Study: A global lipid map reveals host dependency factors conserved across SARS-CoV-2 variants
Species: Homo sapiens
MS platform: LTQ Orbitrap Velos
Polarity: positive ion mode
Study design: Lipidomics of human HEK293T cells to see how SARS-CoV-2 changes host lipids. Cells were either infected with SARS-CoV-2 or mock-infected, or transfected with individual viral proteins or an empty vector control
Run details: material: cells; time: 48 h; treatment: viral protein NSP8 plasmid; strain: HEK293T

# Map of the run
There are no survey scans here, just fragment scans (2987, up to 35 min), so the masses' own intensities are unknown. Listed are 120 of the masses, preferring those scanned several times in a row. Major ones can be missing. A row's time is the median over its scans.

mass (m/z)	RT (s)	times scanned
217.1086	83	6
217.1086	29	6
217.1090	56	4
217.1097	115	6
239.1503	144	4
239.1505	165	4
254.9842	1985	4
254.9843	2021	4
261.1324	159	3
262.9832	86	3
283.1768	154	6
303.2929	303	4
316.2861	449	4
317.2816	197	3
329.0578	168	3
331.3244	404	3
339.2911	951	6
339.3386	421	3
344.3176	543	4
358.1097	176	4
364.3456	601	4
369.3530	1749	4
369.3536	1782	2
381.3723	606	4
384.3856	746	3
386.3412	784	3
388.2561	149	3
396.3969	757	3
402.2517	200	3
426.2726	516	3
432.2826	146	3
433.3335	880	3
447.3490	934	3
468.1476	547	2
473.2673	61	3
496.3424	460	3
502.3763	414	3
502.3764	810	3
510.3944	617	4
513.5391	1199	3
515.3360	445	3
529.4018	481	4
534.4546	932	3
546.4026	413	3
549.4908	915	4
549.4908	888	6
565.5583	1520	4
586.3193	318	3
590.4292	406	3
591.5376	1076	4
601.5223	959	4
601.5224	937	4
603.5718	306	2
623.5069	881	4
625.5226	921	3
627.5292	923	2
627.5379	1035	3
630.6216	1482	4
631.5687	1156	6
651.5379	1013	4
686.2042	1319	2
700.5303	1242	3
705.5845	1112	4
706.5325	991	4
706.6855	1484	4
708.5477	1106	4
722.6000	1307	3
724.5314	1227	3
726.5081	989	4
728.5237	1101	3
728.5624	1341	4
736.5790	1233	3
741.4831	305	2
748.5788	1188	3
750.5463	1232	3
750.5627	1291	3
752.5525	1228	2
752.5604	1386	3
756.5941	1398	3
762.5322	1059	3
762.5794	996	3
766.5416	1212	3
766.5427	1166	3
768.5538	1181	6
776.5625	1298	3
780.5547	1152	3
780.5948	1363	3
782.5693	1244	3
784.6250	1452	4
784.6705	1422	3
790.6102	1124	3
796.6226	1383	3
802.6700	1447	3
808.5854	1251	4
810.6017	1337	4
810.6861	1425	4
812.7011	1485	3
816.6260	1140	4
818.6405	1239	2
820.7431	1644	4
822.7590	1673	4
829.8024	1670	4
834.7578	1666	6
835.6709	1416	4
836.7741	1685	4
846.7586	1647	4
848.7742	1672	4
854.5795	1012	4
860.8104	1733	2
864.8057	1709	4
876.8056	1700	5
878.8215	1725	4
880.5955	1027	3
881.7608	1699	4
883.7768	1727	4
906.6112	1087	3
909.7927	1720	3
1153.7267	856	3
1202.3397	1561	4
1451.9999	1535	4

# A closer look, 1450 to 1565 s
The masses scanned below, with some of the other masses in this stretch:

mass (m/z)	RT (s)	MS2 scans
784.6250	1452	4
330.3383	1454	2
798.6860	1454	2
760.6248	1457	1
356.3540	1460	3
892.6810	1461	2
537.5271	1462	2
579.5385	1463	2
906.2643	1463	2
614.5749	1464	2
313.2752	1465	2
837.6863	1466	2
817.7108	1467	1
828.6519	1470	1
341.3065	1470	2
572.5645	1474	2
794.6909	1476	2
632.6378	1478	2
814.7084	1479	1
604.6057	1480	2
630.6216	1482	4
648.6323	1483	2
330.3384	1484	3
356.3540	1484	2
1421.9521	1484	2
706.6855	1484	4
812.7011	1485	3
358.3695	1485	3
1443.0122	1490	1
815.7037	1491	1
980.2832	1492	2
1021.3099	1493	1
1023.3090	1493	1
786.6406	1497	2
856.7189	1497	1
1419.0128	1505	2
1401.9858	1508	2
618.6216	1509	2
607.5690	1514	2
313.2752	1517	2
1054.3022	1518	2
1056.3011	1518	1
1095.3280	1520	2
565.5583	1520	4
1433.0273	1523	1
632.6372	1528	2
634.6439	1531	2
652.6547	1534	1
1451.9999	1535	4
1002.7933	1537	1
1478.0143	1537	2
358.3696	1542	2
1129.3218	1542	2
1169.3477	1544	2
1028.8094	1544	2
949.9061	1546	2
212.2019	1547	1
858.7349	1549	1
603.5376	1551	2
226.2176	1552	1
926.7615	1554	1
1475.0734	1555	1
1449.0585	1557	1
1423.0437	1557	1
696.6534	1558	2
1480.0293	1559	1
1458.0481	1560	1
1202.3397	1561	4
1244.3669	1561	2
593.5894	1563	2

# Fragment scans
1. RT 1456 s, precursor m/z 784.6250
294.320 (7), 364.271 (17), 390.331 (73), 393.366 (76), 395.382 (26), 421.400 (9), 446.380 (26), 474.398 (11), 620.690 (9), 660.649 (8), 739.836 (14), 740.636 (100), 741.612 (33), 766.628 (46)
Ion formula probably C45H87NO7P+. Confidence 0.58.
Fragment ions: m/z 446.380 C25H53NO3P+; m/z 474.398 C30H52NO3+; m/z 740.636 C44H87NO5P+

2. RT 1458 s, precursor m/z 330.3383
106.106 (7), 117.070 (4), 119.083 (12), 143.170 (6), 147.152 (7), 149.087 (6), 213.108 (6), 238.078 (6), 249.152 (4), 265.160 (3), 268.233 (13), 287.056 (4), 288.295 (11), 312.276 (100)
Ion formula probably C20H44NO2+. Much of the strong signal is not assigned to this ion.

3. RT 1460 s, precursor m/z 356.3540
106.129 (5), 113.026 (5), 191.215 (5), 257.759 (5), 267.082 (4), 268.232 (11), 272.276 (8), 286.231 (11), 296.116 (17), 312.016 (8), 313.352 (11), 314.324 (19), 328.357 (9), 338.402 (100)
Ion formula probably C22H46NO2+. Much of the strong signal is not assigned to this ion.

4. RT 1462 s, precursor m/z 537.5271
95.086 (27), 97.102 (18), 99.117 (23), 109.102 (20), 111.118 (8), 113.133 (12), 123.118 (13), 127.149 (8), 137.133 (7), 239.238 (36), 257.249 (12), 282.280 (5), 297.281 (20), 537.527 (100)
Tentative formulas, best first: C35H69O3+, score 0.89. If right, neutral C35H68O3, [M+H]+. Assuming C35H69O3+: fragments: 297.281 C19H37O2+, 257.249 C16H33O2+, 239.238 C16H31O+, 137.133 C10H17+, 127.149 C9H19+, 123.118 C9H15+, 113.133 C8H17+, 111.118 C8H15+, 109.102 C8H13+, 99.117 C7H15+, 97.102 C7H13+, 95.086 C7H11+. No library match.

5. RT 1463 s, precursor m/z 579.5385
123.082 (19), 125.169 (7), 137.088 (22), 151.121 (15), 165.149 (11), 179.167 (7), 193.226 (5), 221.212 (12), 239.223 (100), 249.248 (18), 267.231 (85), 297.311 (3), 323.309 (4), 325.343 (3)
Ion formula C37H71O4+; adduct and structure open. This scan alone may not settle the call.

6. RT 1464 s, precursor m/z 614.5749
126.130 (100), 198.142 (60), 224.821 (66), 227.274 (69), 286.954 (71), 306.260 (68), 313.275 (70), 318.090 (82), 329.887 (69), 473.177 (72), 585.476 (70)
Ion formula probably C37H76NO5+.

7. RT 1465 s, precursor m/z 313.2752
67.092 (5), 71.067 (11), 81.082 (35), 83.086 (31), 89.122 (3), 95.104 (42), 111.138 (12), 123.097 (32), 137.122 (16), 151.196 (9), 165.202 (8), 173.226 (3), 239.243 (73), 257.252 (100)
Ion formula C19H37O3+; adduct and structure open. This scan alone may not settle the call. Much of the strong signal is not assigned to this ion.

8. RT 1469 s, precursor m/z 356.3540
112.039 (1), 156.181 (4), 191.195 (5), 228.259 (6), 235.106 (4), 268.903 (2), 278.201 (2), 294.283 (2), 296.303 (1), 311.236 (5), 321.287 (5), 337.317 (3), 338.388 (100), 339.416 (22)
Ion formula C22H46NO2+; adduct and structure open. Much of the strong signal is not assigned to this ion.

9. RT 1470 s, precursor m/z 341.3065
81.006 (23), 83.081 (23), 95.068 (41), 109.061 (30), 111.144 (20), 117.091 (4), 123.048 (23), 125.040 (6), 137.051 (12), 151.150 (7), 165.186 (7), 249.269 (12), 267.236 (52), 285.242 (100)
Ion formula C21H41O3+; adduct and structure open. This scan alone may not settle the call. Much of the strong signal is not assigned to this ion.

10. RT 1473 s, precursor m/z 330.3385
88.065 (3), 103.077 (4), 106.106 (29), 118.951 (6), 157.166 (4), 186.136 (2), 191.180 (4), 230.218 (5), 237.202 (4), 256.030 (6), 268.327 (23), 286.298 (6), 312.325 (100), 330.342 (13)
Ion formula probably C20H44NO2+. This scan alone may not settle the call.

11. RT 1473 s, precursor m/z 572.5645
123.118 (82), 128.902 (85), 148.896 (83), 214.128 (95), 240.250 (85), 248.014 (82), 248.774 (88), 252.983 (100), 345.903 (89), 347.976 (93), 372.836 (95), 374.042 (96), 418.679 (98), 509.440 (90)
Ion formula probably C35H74NO4+. This scan alone may not settle the call.

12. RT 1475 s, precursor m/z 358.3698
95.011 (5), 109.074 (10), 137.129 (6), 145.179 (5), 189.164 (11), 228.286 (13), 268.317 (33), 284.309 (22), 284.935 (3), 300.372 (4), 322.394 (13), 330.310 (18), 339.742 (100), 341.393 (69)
Ion formula C22H48NO2+; adduct and structure open.

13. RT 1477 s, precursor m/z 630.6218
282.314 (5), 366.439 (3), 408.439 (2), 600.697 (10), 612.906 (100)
Reads as inorganic or metal-containing ion. Confidence 0.80.

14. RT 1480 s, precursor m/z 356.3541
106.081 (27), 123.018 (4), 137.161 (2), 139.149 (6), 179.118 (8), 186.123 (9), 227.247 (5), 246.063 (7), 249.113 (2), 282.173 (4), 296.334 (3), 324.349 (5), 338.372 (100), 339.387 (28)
Ion formula C22H46NO2+; adduct and structure open. Much of the strong signal is not assigned to this ion.

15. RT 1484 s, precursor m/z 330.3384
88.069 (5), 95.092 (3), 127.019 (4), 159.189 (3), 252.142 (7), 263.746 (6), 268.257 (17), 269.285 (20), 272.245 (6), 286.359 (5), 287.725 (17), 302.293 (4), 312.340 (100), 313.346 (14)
Ion formula probably C20H44NO2+. Much of the strong signal is not assigned to this ion.

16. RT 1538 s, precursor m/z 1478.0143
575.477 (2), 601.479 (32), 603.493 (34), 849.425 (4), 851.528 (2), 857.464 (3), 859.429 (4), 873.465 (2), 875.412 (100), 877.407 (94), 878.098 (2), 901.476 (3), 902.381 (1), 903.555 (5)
Ion formula probably C81H148NaO17P2+. This scan alone may not settle the call. Much of the strong signal is not assigned to this ion.

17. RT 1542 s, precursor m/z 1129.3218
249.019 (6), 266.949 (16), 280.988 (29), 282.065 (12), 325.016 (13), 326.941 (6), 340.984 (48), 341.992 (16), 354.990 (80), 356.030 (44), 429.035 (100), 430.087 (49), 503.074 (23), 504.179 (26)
Reads as siloxane background ion. This scan alone may not settle the call. Confidence 0.93.

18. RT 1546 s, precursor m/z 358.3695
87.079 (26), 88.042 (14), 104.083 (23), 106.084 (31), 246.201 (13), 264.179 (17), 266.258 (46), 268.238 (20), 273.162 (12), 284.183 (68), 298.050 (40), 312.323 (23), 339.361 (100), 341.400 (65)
Ion formula probably C22H48NO2+. Much of the strong signal is not assigned to this ion.

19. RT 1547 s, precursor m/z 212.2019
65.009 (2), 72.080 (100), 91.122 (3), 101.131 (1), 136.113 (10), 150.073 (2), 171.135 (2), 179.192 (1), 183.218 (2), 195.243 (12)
Ion formula probably C13H26NO+.

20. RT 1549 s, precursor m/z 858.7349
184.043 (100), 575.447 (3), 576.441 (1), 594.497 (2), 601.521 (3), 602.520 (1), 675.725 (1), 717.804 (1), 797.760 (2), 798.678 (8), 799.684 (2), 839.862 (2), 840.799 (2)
Ion formula probably C50H101NO7P+. This scan alone may not settle the call.

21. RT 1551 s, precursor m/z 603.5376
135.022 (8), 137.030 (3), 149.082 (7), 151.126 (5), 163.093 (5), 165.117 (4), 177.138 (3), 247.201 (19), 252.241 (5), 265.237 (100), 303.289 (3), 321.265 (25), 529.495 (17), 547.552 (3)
Ion formula probably C39H71O4+. This scan alone may not settle the call. Much of the strong signal is not assigned to this ion.

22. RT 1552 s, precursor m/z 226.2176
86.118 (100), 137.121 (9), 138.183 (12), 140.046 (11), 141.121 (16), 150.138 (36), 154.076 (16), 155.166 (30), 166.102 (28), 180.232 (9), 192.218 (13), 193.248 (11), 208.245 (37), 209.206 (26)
Ion formula probably C14H28NO+. This scan alone may not settle the call. Much of the strong signal is not assigned to this ion.

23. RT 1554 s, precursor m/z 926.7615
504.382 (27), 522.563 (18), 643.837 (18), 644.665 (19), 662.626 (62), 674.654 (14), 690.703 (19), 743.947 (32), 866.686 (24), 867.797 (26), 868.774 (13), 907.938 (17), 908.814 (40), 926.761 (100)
Ion formula probably C54H105NO8P+. This ion alone may not settle the call.

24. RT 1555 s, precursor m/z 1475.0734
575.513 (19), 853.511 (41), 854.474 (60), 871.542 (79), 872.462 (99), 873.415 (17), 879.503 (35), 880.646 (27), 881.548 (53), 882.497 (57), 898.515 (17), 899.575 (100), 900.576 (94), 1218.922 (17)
Ion formula probably C81H154NO17P2+. Much of the strong signal is not assigned to this ion.

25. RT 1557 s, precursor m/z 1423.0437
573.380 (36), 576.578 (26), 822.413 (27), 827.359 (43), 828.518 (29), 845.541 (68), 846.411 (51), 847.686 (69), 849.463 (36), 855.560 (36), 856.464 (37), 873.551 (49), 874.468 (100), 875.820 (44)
Ion formula probably C77H150NO17P2+. Much of the strong signal is not assigned to this ion.

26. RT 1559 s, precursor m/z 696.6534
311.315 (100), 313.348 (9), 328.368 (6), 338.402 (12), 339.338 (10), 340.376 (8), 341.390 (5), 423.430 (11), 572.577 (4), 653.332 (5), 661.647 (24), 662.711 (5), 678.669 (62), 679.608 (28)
Ion formula probably C43H86NO5+. Much of the strong signal is not assigned to this ion.

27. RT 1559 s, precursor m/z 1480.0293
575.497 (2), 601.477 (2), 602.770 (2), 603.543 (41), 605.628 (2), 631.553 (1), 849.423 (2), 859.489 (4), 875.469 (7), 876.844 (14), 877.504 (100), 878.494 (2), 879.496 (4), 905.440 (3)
Ion formula probably C81H150NaO17P2+. This scan alone may not settle the call. Much of the strong signal is not assigned to this ion.

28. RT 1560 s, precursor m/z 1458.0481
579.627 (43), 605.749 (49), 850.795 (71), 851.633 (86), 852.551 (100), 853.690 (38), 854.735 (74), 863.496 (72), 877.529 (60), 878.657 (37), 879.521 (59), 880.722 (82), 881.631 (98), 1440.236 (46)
Ion formula probably C81H151O17P2+. This ion alone may not settle the call. Much of the strong signal is not assigned to this ion.

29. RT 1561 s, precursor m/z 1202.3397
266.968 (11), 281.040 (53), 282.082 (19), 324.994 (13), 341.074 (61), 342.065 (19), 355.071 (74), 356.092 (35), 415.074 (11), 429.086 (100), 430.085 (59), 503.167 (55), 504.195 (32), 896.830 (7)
Reads as siloxane background ion. This scan alone may not settle the call. Confidence 0.93.

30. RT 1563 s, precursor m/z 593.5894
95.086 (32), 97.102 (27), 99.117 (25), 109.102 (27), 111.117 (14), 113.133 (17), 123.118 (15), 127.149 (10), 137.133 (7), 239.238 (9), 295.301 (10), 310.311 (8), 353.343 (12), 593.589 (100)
Ion formula probably C39H77O3+. This ion alone may not settle the call. Confidence 0.62.
Fragment ions: m/z 95.086 C7H11+; m/z 97.102 C7H13+; m/z 99.117 C7H15+; m/z 109.102 C8H13+; m/z 111.117 C8H15+; m/z 113.133 C8H17+; m/z 123.118 C9H15+; m/z 127.149 C9H19+; m/z 137.133 C10H17+; m/z 239.238 C16H31O+; m/z 295.301 C20H39O+; m/z 353.343 C23H45O2+; m/z 593.589 precursor

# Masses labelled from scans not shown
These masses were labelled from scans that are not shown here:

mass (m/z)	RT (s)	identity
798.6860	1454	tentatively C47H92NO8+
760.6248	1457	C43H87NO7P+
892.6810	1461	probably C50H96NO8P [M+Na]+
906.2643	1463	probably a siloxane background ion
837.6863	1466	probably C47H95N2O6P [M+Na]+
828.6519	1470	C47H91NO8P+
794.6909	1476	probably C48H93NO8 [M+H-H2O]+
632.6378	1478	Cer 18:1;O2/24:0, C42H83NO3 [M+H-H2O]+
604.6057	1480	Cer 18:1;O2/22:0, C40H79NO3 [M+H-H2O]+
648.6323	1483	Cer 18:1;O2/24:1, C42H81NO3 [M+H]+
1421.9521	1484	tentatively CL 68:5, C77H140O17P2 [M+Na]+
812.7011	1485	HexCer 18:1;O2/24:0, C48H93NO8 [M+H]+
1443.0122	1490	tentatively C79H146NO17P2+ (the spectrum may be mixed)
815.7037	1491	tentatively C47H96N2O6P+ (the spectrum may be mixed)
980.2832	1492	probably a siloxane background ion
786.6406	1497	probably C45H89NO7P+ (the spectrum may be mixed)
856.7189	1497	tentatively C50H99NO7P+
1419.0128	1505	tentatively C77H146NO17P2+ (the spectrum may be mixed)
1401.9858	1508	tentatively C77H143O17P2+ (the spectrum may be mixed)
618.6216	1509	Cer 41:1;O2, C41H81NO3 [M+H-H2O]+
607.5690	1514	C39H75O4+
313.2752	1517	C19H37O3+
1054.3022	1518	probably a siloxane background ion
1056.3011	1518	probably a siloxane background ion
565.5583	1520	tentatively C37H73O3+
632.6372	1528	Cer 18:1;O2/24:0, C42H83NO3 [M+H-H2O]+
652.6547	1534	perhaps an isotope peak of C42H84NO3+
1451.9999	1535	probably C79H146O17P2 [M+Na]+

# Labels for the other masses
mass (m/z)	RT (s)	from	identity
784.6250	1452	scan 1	tentatively C45H87NO7P+
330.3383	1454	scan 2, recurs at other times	tentatively C20H44NO2+ (the spectrum may be mixed) (perhaps background, or a peak's tail)
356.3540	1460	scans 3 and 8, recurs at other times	tentatively C22H46NO2+ (the spectrum may be mixed) (perhaps background, or a peak's tail)
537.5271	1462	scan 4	unknown
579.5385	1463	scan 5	probably C37H71O4+
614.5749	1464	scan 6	tentatively C37H76NO5+
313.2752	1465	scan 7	probably C19H37O3+ (the spectrum may be mixed)
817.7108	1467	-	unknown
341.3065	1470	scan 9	probably C21H41O3+ (the spectrum may be mixed)
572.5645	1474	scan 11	tentatively C35H74NO4+
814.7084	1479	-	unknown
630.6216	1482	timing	probably [M+H-H2O]+ of the molecule that gives 648.6323 (Cer 18:1;O2/24:1)
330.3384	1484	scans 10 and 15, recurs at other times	tentatively C20H44NO2+ (perhaps background, or a peak's tail)
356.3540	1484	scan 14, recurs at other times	probably C22H46NO2+ (the spectrum may be mixed) (perhaps background, or a peak's tail)
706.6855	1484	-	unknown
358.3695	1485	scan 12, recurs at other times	probably C22H48NO2+ (perhaps background, or a peak's tail)
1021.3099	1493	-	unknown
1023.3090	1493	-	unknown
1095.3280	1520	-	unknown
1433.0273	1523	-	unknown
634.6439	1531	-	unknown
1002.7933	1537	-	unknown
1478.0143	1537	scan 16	tentatively C81H148NaO17P2+ (the spectrum may be mixed)
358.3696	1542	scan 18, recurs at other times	tentatively C22H48NO2+ (the spectrum may be mixed) (perhaps background, or a peak's tail)
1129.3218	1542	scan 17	probably a siloxane background ion
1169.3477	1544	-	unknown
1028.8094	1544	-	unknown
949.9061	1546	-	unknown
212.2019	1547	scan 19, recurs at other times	tentatively C13H26NO+ (perhaps background, or a peak's tail)
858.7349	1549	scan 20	tentatively C50H101NO7P+
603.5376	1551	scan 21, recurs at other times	tentatively C39H71O4+ (the spectrum may be mixed) (perhaps background, or a peak's tail)
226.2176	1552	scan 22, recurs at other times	tentatively C14H28NO+ (the spectrum may be mixed) (perhaps background, or a peak's tail)
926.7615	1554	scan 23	tentatively C54H105NO8P+
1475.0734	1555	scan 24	tentatively C81H154NO17P2+ (the spectrum may be mixed)
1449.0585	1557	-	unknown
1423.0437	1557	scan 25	tentatively C77H150NO17P2+ (the spectrum may be mixed)
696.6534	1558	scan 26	tentatively C43H86NO5+ (the spectrum may be mixed)
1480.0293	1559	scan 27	tentatively C81H150NaO17P2+ (the spectrum may be mixed)
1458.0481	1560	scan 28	tentatively C81H151O17P2+ (the spectrum may be mixed)
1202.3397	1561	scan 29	probably a siloxane background ion
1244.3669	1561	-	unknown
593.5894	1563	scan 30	tentatively C39H77O3+

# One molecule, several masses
- At 1483 s, 2 masses probably come from one molecule, Cer 18:1;O2/24:1 (C42H81NO3): 648.6323 [M+H]+ and 630.6216 [M+H-H2O]+.